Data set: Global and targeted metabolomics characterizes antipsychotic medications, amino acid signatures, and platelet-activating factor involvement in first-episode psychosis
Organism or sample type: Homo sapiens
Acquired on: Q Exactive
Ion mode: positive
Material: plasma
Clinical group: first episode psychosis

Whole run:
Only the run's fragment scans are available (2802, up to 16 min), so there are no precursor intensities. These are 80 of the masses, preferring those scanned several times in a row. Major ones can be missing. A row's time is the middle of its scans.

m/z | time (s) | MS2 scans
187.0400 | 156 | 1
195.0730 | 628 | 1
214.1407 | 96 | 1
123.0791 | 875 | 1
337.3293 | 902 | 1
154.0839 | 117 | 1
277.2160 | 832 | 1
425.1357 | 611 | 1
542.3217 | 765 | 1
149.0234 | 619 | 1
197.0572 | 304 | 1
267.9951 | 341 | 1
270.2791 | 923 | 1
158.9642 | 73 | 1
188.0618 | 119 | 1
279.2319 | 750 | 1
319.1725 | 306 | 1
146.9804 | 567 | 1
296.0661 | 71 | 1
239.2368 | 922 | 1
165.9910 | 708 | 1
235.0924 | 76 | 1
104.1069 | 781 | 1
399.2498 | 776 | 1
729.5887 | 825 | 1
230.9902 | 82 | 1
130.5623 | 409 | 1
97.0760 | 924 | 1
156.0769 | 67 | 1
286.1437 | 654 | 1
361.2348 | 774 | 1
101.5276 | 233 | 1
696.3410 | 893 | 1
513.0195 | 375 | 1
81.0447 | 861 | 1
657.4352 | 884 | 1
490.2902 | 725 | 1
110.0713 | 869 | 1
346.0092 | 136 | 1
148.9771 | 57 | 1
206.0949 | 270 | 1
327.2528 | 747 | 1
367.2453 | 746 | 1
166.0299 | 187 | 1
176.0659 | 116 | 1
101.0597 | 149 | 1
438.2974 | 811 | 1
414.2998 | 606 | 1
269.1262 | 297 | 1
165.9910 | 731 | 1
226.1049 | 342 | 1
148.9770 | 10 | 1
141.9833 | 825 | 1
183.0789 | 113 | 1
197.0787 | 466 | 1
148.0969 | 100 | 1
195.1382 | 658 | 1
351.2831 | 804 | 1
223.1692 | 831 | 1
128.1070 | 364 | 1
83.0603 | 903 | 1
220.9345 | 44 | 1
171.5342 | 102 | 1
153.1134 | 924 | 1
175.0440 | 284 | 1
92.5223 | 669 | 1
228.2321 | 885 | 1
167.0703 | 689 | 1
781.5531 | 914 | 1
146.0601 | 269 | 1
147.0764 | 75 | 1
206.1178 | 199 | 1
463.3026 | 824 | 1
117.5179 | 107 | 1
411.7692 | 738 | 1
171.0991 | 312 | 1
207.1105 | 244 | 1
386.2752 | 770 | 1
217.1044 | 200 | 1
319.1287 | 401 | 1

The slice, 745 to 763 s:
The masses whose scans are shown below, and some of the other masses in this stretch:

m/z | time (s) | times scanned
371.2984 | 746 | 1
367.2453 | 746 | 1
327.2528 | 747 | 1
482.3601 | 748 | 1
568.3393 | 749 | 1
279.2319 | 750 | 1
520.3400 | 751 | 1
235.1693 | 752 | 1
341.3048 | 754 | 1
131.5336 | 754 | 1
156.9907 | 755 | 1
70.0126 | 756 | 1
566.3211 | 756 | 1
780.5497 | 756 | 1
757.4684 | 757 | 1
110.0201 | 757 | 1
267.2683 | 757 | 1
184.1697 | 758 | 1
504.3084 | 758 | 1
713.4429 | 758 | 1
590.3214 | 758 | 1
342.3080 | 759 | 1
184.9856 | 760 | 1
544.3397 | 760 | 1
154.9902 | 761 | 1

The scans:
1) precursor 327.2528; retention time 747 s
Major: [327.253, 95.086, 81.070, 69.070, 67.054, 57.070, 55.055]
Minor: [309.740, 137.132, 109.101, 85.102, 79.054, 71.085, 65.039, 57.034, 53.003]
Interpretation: Composition C19H35O4+; not identified further. Estimated probability 1.00.
Peak formulas, by exact mass:
- m/z 53.003 C3HO+
- m/z 55.055 C4H7+
- m/z 57.034 C3H5O+
- m/z 57.070 C4H9+
- m/z 65.039 C5H5+
- m/z 67.054 C5H7+
- m/z 69.070 C5H9+
- m/z 71.085 C5H11+
- m/z 79.054 C6H7+
- m/z 81.070 C6H9+
- m/z 85.102 C6H13+
- m/z 95.086 C7H11+
- m/z 109.101 C8H13+
- m/z 137.132 C10H17+
- m/z 327.253 precursor

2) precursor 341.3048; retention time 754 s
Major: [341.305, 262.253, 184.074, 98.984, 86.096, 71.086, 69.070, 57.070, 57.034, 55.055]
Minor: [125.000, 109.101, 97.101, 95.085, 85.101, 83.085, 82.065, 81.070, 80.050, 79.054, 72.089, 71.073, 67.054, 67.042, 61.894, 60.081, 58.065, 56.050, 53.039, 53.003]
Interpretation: Low-mass fragments fit 109.101 C8H13+, 97.101 C7H13+, 95.085 C7H11+, 86.096 C5H12N+, 85.101 C6H13+, 83.085 C6H11+, 82.065 C5H8N+, 81.070 C6H9+, 71.086 C5H11+, 69.070 C5H9+, 67.054 C5H7+, 60.081 C3H10N+, 58.065 C3H8N+, 57.070 C4H9+, 57.034 C3H5O+, 56.050 C3H6N+, 55.055 C4H7+.

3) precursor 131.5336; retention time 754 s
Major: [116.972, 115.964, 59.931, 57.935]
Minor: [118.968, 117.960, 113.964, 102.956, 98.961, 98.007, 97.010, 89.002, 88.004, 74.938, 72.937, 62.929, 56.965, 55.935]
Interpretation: Likely inorganic or metal-containing ion. Estimated probability 0.80.

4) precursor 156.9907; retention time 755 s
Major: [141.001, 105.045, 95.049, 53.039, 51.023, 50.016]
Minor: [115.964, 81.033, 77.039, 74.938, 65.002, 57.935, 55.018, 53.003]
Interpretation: Unknown.

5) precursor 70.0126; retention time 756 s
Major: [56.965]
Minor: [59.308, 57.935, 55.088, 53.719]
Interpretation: Likely inorganic or metal-containing ion. Estimated probability 0.80.

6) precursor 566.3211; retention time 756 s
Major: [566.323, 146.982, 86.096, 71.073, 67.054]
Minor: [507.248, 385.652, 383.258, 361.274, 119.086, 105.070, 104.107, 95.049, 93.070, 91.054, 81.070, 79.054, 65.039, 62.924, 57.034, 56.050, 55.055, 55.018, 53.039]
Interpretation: Likely formula C28H50NO7P ([M+Na]+, ion C28H50NNaO7P+). Estimated probability 0.97. Class: Glycerophospholipids.
Peak formulas, by exact mass:
- m/z 55.055 C4H7+
- m/z 56.050 C3H6N+
- m/z 65.039 C5H5+
- m/z 67.054 C5H7+
- m/z 79.054 C6H7+
- m/z 81.070 C6H9+
- m/z 86.096 C5H12N+
- m/z 91.054 C7H7+
- m/z 104.107 C5H14NO+
- m/z 146.982 C2H5NaO4P+
- m/z 361.274 C23H37O3+
- m/z 383.258 C25H35O3+
- m/z 507.248 C25H41NaO7P+
- m/z 566.323 precursor

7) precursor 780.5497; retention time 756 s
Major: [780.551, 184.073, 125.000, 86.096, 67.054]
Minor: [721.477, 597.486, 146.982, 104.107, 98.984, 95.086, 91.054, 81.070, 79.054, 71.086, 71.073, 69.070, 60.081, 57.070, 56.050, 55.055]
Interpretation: A weak lead: PC 36:5, C44H78NO8P, [M+H]+. Estimated probability 0.69.
Peak formulas, by exact mass:
- m/z 55.055 C4H7+
- m/z 56.050 C3H6N+
- m/z 57.070 C4H9+
- m/z 60.081 C3H10N+
- m/z 67.054 C5H7+
- m/z 69.070 C5H9+
- m/z 79.054 C6H7+
- m/z 81.070 C6H9+
- m/z 86.096 C5H12N+
- m/z 95.086 C7H11+
- m/z 98.984 H4O4P+
- m/z 125.000 C2H6O4P+
- m/z 184.073 C5H15NO4P+
- m/z 780.551 precursor

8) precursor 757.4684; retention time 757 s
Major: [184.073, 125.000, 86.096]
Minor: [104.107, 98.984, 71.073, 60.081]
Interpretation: Low-mass fragments fit 86.096 C5H12N+, 60.081 C3H10N+.

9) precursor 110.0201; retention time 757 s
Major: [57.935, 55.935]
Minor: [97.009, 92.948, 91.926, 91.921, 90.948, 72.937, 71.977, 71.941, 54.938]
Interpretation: Likely inorganic or metal-containing ion. Estimated probability 0.80.

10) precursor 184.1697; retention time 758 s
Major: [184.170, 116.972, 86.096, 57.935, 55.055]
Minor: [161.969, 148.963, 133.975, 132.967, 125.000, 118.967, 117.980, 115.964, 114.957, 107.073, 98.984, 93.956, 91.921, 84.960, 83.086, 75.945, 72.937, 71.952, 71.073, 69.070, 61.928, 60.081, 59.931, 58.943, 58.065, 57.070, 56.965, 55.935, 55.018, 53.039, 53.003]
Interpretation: Tentative composition C11H22NO+.

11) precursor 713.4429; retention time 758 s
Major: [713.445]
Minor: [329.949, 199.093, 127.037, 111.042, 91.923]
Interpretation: Likely formula C36H66O12 ([M+Na]+, ion C36H66NaO12+). This ion alone may not settle the call. Estimated probability 0.78.
Peak formulas, by exact mass:
- m/z 111.042 C4H8NaO2+
- m/z 127.037 C4H8NaO3+
- m/z 199.093 C8H16NaO4+
- m/z 713.445 precursor

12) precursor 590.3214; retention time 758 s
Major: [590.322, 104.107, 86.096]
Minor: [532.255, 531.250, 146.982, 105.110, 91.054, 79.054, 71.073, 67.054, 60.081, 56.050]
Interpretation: A weak lead: LPC 22:6, C30H50NO7P, [M+Na]+. Estimated probability 0.69.
Peak formulas, by exact mass:
- m/z 60.081 C3H10N+
- m/z 86.096 C5H12N+
- m/z 104.107 C5H14NO+
- m/z 146.982 C2H5NaO4P+
- m/z 531.250 C27H41NaO7P+
- m/z 590.322 precursor

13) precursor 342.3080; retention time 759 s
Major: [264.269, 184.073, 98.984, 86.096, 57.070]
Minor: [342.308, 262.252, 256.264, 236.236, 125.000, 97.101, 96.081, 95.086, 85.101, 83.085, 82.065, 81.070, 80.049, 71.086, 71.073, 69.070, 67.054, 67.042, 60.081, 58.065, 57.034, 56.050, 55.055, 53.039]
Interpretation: Low-mass fragments fit 95.086 C7H11+, 86.096 C5H12N+, 85.101 C6H13+, 82.065 C5H8N+, 81.070 C6H9+, 71.086 C5H11+, 69.070 C5H9+, 67.054 C5H7+, 60.081 C3H10N+, 58.065 C3H8N+, 57.070 C4H9+, 57.034 C3H5O+, 56.050 C3H6N+, 55.055 C4H7+.

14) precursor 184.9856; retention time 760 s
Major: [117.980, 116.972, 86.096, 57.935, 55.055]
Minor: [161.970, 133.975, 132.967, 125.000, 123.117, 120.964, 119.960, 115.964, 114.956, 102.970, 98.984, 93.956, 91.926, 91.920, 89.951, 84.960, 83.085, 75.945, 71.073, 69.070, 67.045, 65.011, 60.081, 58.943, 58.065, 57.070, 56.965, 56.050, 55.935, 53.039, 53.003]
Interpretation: Likely inorganic or metal-containing ion. Estimated probability 0.80.

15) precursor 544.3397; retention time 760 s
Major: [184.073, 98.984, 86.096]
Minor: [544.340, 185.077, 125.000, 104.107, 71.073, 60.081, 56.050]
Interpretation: Elutes with scan 6, and together they fit one molecule, C28H50NO7P, as [M+Na]+ there and [M+H]+ here. LPC 20:4, C28H50NO7P, [M+H]+; lysophosphatidylcholine by its class-specific fragments. Double-bond position and branching are not determined.
Peak formulas, by exact mass:
- m/z 56.050 C3H6N+
- m/z 60.081 C3H10N+
- m/z 86.096 C5H12N+
- m/z 98.984 H4O4P+
- m/z 104.107 C5H14NO+
- m/z 125.000 C2H6O4P+
- m/z 184.073 C5H15NO4P+
- m/z 544.340 precursor

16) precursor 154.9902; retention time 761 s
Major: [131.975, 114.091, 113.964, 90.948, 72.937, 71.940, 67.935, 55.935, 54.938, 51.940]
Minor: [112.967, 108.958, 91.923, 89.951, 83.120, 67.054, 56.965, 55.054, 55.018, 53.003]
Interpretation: Likely inorganic or metal-containing ion. Estimated probability 0.80.

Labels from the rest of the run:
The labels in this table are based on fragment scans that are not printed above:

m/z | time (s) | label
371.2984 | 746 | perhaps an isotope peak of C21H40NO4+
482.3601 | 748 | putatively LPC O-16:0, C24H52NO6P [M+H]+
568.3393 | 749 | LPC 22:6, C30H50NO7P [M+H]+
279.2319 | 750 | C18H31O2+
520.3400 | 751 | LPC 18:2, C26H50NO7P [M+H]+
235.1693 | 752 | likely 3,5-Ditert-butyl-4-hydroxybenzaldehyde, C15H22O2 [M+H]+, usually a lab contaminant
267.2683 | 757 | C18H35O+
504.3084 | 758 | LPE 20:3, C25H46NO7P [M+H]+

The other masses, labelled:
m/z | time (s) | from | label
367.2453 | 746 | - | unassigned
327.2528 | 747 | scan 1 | C19H35O4+
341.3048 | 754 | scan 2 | unassigned
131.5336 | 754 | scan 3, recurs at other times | probably an inorganic or metal-containing ion (perhaps background, or a peak's tail)
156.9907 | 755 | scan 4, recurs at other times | unassigned (perhaps background, or a peak's tail)
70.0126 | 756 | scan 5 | probably an inorganic or metal-containing ion
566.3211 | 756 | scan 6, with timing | probably [M+Na]+ of the molecule that gives 544.3397 (LPC 20:4)
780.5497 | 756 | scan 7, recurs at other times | tentatively PC 36:5, C44H78NO8P [M+H]+ (perhaps background, or a peak's tail)
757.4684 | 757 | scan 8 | unassigned
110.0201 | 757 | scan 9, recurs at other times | probably an inorganic or metal-containing ion (perhaps background, or a peak's tail)
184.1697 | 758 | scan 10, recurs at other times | tentatively C11H22NO+ (perhaps background, or a peak's tail)
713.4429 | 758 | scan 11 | probably C36H66O12 [M+Na]+
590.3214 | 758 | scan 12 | tentatively LPC 22:6, C30H50NO7P [M+Na]+
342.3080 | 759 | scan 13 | unassigned
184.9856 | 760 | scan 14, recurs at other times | probably an inorganic or metal-containing ion (perhaps background, or a peak's tail)
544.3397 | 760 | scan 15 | LPC 20:4, C28H50NO7P [M+H]+
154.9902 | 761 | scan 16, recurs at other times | probably an inorganic or metal-containing ion (perhaps background, or a peak's tail)

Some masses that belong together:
- At 760 s, 2 masses probably come from one molecule, LPC 20:4 (C28H50NO7P): 544.3397 [M+H]+ and 566.3211 [M+Na]+.